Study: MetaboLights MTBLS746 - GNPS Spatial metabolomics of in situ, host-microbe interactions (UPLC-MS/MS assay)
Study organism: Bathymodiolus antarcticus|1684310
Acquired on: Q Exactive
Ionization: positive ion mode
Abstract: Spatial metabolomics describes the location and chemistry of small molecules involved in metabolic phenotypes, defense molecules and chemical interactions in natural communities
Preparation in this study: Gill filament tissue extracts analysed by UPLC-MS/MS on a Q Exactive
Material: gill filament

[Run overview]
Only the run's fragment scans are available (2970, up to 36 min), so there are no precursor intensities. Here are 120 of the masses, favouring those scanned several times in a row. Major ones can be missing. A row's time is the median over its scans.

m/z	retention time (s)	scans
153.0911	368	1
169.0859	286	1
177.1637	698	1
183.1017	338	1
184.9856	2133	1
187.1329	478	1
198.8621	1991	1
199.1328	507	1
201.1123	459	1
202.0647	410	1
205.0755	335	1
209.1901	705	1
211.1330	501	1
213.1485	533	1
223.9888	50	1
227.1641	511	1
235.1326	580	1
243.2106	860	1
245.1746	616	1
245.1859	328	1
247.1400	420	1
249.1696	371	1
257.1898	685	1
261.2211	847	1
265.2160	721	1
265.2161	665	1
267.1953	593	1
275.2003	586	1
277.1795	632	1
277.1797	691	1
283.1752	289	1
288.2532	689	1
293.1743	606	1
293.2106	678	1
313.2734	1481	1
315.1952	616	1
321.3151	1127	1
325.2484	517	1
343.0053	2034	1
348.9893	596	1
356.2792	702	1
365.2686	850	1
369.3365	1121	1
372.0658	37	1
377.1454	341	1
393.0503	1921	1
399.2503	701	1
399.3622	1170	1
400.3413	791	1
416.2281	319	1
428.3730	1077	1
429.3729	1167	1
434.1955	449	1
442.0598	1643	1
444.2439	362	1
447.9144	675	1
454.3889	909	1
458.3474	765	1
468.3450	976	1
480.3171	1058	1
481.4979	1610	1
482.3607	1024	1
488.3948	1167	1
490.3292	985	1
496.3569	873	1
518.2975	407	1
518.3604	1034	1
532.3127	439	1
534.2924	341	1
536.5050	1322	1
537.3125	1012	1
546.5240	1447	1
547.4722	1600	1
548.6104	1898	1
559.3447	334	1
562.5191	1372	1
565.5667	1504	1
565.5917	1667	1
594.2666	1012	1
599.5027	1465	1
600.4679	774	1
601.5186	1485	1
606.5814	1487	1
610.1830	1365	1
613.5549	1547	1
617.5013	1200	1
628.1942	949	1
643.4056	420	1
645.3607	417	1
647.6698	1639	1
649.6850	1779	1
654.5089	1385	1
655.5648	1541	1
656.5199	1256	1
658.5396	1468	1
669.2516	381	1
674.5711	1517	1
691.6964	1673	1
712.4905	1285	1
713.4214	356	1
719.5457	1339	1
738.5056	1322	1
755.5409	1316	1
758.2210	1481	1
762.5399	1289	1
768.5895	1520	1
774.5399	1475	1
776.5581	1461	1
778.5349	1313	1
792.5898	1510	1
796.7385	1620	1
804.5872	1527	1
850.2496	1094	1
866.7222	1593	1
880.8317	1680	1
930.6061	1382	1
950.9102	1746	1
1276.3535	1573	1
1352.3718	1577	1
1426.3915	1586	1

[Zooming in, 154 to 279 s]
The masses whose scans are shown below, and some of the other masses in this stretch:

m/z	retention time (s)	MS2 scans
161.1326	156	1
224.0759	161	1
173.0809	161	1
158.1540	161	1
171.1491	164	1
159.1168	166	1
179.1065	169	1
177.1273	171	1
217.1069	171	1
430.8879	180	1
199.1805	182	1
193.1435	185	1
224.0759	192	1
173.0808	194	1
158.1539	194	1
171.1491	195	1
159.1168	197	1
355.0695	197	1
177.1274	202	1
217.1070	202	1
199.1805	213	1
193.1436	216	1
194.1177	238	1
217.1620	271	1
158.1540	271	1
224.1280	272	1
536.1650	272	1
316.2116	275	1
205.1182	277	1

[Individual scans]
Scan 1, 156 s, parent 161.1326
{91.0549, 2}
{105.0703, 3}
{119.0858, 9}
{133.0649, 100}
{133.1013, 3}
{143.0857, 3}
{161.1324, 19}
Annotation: The ion is C12H17+.

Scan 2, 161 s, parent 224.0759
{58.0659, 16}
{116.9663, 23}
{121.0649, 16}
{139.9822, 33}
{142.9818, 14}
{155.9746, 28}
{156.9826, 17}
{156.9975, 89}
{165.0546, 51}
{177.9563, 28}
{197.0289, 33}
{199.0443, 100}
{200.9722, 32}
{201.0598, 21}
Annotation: Small ions: 121.0649 C8H9O+. No confident formula. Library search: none.

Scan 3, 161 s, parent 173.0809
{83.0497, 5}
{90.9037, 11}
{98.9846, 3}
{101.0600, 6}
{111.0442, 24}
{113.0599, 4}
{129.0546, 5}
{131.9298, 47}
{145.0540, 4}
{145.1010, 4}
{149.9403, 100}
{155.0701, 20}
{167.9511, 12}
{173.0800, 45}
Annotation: Mass differences fit H2O to 155.0701. Small ions: 111.0442 C6H7O2+, 101.0600 C5H9O2+. No confident formula. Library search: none.

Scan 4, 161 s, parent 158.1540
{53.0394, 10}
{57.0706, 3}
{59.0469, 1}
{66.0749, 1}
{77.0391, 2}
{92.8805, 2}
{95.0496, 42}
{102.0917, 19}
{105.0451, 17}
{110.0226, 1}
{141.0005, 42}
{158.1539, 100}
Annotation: Mass differences fit C4H8 to 102.0917. Ion C9H20NO+, likely [M+H]+ of C9H19NO; structure open.

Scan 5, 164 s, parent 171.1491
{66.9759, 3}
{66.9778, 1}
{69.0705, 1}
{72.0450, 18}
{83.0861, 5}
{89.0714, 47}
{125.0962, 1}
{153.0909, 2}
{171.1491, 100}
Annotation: Tentatively 3-Cyclohexyl-1,1-dimethylurea, CN(C)C(=O)NC1CCCCC1 or a related isomer (C9H18N2O, [M+H]+). (p = 0.57).
Ranked candidates for C9H18N2O [M+H]+:
3-Cyclohexyl-1,1-dimethylurea, CN(C)C(=O)NC1CCCCC1: 0.33
not listed: 0.67

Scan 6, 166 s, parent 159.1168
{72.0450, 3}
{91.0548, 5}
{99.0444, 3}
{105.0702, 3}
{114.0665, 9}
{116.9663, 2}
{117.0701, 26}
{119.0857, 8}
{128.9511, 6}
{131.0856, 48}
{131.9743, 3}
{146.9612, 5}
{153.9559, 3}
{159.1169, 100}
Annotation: Fragments: 131.0856 C10H11+, 119.0857 C9H11+, 117.0701 C9H9+, 105.0702 C8H9+, 91.0548 C7H7+. The ion is C12H15+. (p = 0.97)

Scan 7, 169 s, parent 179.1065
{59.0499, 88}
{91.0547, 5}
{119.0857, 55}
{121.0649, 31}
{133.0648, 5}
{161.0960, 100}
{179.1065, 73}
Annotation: Ion C11H15O2+, likely [M+H]+ of C11H14O2; structure open. (p = 0.96). Likely class: Organooxygen compounds.
Ranked candidates for C11H14O2 [M+H]+:
1-[4-(2-hydroxypropan-2-yl)phenyl]ethanone, CC(=O)c1ccc(C(C)(C)O)cc1: 0.31
1-[3-(2-hydroxypropan-2-yl)phenyl]ethanone, CC(=O)c1cccc(C(C)(C)O)c1: 0.08
not listed: 0.61

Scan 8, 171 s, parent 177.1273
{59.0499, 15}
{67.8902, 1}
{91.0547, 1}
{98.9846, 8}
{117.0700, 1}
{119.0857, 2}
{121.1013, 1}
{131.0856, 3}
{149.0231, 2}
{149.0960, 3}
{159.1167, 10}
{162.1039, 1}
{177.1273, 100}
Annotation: The ion is C12H17O+. (p = 0.98)

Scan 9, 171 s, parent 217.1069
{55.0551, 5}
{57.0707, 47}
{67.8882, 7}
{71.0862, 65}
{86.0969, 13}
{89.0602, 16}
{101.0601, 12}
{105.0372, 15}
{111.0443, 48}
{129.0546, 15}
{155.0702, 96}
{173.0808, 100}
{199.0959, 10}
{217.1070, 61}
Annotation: Assigned ions: 173.0808 C8H13O4+, 155.0702 C8H11O3+, 111.0443 C6H7O2+, 89.0602 C4H9O2+, 71.0862 C5H11+, 57.0707 C4H9+. Best formula C10H16O5 as [M+H]+; not identified further.

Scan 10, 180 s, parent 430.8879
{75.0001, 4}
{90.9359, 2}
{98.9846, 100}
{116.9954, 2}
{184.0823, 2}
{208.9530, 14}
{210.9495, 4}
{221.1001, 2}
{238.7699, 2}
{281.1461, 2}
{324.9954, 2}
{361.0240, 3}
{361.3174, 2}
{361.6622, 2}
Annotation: Reads as inorganic or metal-containing ion. (p = 0.80)

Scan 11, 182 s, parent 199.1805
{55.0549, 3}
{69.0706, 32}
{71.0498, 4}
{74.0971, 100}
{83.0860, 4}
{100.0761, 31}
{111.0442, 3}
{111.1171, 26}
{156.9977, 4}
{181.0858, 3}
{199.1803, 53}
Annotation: Fragment formulas: 111.1171 C8H15+, 100.0761 C5H10NO+, 74.0971 C4H12N+, 69.0706 C5H9+. Ion C11H23N2O+, likely [M+H]+ of C11H22N2O; structure open. (p = 0.93). Likely class: Organic carbonic acids and derivatives.
Ranked candidates for C11H22N2O [M+H]+:
3-cyclohexyl-1,1-diethylurea, CCN(CC)C(=O)NC1CCCCC1: 0.16
not listed: 0.84

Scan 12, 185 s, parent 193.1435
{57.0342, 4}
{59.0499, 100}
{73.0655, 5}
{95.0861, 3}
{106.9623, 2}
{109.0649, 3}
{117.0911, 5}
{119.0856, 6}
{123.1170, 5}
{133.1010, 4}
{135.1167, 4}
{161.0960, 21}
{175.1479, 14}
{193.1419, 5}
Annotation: Assigned product ions: 117.0911 C6H13O2+, 59.0499 C3H7O+. Ion C9H21O4+, likely [M+H]+ of C9H20O4; structure open. (p = 0.95). Likely class: Organooxygen compounds.
Ranked candidates for C9H20O4 [M+H]+:
2-[2-(2-hydroxypropoxy)propoxy]propan-1-ol, CC(O)COC(C)COC(C)CO: 0.22
3-[3-(3-hydroxypropoxy)propoxy]propan-1-ol, OCCCOCCCOCCCO: 0.08
1-[2-(2-hydroxypropoxy)propoxy]propan-2-ol, CC(O)COCC(C)OCC(C)O: 0.03
not listed: 0.67

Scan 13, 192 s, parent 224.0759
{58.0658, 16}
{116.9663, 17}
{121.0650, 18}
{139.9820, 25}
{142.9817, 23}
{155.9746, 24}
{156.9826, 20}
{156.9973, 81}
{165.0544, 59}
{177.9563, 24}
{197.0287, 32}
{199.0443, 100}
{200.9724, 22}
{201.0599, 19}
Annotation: Small ions: 121.0650 C8H9O+. No confident formula. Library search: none.

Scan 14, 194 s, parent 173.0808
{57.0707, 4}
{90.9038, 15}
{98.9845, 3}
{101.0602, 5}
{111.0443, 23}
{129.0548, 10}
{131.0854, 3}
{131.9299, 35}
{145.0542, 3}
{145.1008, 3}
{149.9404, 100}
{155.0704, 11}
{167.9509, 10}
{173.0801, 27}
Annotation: Mass differences fit H2O to 155.0704. Small ions: 155.0704 C8H11O3+, 129.0548 C6H9O3+, 111.0443 C6H7O2+. No confident formula. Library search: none.

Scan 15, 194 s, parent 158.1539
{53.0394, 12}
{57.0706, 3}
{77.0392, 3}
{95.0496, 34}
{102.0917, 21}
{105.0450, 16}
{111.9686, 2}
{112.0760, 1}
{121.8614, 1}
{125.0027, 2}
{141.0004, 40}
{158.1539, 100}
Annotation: Mass differences fit C4H8 to 102.0917. Assigned product ions: 102.0917 C5H12NO+, 57.0706 C4H9+, 53.0394 C4H5+. Ion C9H20NO+, likely [M+H]+ of C9H19NO; structure open.

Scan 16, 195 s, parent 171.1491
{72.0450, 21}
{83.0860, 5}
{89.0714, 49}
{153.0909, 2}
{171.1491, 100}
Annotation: Assigned product ions: 89.0714 C3H9N2O+, 72.0450 C3H6NO+. Ion C9H19N2O+, likely [M+H]+ of C9H18N2O; structure open. (p = 0.90).
Ranked candidates for C9H18N2O [M+H]+:
3-Cyclohexyl-1,1-dimethylurea, CN(C)C(=O)NC1CCCCC1: 0.14
not listed: 0.86

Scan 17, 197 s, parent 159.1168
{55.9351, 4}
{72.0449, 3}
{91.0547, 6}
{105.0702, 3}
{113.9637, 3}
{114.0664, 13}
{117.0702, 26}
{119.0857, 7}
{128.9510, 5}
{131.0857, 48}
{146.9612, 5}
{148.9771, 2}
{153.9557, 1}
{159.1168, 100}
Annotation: The ion is C12H15+. (p = 0.97)

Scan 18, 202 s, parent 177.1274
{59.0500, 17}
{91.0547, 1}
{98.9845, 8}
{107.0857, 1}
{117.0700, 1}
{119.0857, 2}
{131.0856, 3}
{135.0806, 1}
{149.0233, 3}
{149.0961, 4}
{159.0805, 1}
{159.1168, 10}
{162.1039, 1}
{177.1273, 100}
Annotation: The ion is C12H17O+. (p = 0.98)

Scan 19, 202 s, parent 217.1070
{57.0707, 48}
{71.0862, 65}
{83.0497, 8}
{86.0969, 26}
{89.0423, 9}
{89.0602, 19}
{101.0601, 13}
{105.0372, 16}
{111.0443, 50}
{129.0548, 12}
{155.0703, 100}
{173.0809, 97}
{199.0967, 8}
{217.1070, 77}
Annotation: Fragments: 173.0809 C8H13O4+, 155.0703 C8H11O3+, 111.0443 C6H7O2+, 71.0862 C5H11+. Formula C10H16O5 ([M+H]+), rings plus double bonds: 3. No structure assigned.

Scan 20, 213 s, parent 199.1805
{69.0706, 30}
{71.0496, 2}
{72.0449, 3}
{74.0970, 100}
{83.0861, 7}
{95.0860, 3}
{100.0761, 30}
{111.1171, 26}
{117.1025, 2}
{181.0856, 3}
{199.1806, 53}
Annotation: Ion C11H23N2O+, likely [M+H]+ of C11H22N2O; structure open. (p = 0.94). Likely class: Organic carbonic acids and derivatives.
Ranked candidates for C11H22N2O [M+H]+:
3-cyclohexyl-1,1-diethylurea, CCN(CC)C(=O)NC1CCCCC1: 0.17
not listed: 0.83

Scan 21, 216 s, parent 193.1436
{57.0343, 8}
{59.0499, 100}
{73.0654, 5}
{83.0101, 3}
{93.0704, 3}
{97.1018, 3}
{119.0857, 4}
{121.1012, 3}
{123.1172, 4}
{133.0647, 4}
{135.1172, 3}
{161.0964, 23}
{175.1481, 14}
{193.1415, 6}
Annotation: Fragment formulas: 73.0654 C4H9O+, 59.0499 C3H7O+, 57.0343 C3H5O+. Ion C9H21O4+, likely [M+H]+ of C9H20O4; structure open. (p = 0.94). Likely class: Organooxygen compounds.
Ranked candidates for C9H20O4 [M+H]+:
2-[2-(2-hydroxypropoxy)propoxy]propan-1-ol, CC(O)COC(C)COC(C)CO: 0.22
3-[3-(3-hydroxypropoxy)propoxy]propan-1-ol, OCCCOCCCOCCCO: 0.08
1-[2-(2-hydroxypropoxy)propoxy]propan-2-ol, CC(O)COCC(C)OCC(C)O: 0.03
not listed: 0.67

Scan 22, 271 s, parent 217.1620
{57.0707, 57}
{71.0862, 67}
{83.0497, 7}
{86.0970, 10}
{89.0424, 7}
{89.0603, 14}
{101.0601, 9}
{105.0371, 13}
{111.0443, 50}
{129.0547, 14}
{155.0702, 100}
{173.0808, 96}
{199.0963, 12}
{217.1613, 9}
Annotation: Small ions: 71.0862 C5H11+. No confident formula. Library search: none.

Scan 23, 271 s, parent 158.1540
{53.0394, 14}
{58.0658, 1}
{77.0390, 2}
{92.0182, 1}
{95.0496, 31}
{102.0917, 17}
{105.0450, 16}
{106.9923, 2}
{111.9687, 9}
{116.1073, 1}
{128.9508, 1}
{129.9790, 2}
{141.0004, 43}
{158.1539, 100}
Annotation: Mass differences fit C4H8 to 102.0917. Ion C9H20NO+, likely [M+H]+ of C9H19NO; structure open.

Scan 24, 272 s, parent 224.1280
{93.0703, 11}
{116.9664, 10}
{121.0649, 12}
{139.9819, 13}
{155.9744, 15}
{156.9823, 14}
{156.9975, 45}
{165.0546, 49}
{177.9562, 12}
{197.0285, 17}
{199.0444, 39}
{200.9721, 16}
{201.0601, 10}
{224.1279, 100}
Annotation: Mass differences fit C3H9N to 165.0546. Best ion formula, uncertain: C12H18NO3+. The call may need more than this one scan. Some main peaks are unassigned, so the spectrum may be mixed.

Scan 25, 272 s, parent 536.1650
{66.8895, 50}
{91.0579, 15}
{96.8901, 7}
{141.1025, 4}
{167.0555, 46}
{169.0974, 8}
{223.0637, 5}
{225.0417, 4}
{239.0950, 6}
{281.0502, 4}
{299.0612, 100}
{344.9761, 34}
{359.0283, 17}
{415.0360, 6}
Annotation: Reads as siloxane background ion. (p = 0.95)

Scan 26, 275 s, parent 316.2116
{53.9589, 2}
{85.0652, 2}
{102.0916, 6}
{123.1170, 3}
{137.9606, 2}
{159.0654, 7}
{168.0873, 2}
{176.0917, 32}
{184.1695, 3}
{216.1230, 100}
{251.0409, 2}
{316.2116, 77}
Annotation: Tentatively COC(=O)CCC(=O)OCCN1C(C)(C)CC(O)CC1(C)C (C16H29NO5, [M+H]+). (p = 0.64).
Ranked candidates for C16H29NO5 [M+H]+:
COC(=O)CCC(=O)OCCN1C(C)(C)CC(O)CC1(C)C: 0.64
C=C(CC(=O)OC)OOCCN1C(C)(C)CC(O)CC1(C)C: 0.06
COC(=O)CCC(=O)OCCN1C(C)(C)CCC(O)C1(C)C: 0.03
not listed: 0.27

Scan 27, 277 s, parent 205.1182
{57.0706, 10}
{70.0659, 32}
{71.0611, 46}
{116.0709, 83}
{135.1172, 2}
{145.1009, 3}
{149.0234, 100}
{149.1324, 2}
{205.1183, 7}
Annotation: Best ion formula, uncertain: C8H17N2O4+. The call may need more than this one scan. (p = 0.84)

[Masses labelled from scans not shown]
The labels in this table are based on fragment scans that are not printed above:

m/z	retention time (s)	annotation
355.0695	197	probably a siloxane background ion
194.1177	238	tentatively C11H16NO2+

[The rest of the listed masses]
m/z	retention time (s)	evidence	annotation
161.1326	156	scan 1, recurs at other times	probably C12H17+ (perhaps background, or a peak's tail)
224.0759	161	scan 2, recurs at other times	unlabelled (perhaps background, or a peak's tail)
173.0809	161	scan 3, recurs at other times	unlabelled (perhaps background, or a peak's tail)
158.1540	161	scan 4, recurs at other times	probably C9H19NO [M+H]+ (perhaps background, or a peak's tail)
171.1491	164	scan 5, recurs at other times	tentatively 3-Cyclohexyl-1,1-dimethylurea or an isomer, C9H18N2O [M+H]+ (perhaps background, or a peak's tail)
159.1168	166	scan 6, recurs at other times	C12H15+ (perhaps background, or a peak's tail)
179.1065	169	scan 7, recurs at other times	probably C11H14O2 [M+H]+ (perhaps background, or a peak's tail)
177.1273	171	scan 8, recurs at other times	C12H17O+ (perhaps background, or a peak's tail)
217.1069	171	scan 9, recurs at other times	probably C10H16O5 [M+H]+ (perhaps background, or a peak's tail)
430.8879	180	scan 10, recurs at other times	probably an inorganic or metal-containing ion (perhaps background, or a peak's tail)
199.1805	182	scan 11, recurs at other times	probably C11H22N2O [M+H]+ (perhaps background, or a peak's tail)
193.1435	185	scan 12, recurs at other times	probably C9H20O4 [M+H]+ (perhaps background, or a peak's tail)
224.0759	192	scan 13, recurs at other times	unlabelled (perhaps background, or a peak's tail)
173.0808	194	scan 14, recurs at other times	unlabelled (perhaps background, or a peak's tail)
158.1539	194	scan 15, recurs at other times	probably C9H19NO [M+H]+ (perhaps background, or a peak's tail)
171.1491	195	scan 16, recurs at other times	probably C9H18N2O [M+H]+ (perhaps background, or a peak's tail)
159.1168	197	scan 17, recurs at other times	C12H15+ (perhaps background, or a peak's tail)
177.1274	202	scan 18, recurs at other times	C12H17O+ (perhaps background, or a peak's tail)
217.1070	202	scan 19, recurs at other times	probably C10H16O5 [M+H]+ (perhaps background, or a peak's tail)
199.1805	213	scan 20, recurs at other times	probably C11H22N2O [M+H]+ (perhaps background, or a peak's tail)
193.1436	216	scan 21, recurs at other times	probably C9H20O4 [M+H]+ (perhaps background, or a peak's tail)
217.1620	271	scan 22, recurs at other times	unlabelled (perhaps background, or a peak's tail)
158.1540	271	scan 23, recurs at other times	probably C9H19NO [M+H]+ (perhaps background, or a peak's tail)
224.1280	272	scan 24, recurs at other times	tentatively C12H18NO3+ (the spectrum may be mixed) (perhaps background, or a peak's tail)
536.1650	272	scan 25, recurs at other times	probably a siloxane background ion (perhaps background, or a peak's tail)
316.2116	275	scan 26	tentatively COC(=O)CCC(=O)OCCN1C(C)(C)CC(O)CC1(C)C, C16H29NO5 [M+H]+, usually a lab contaminant
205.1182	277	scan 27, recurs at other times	tentatively C8H17N2O4+ (perhaps background, or a peak's tail)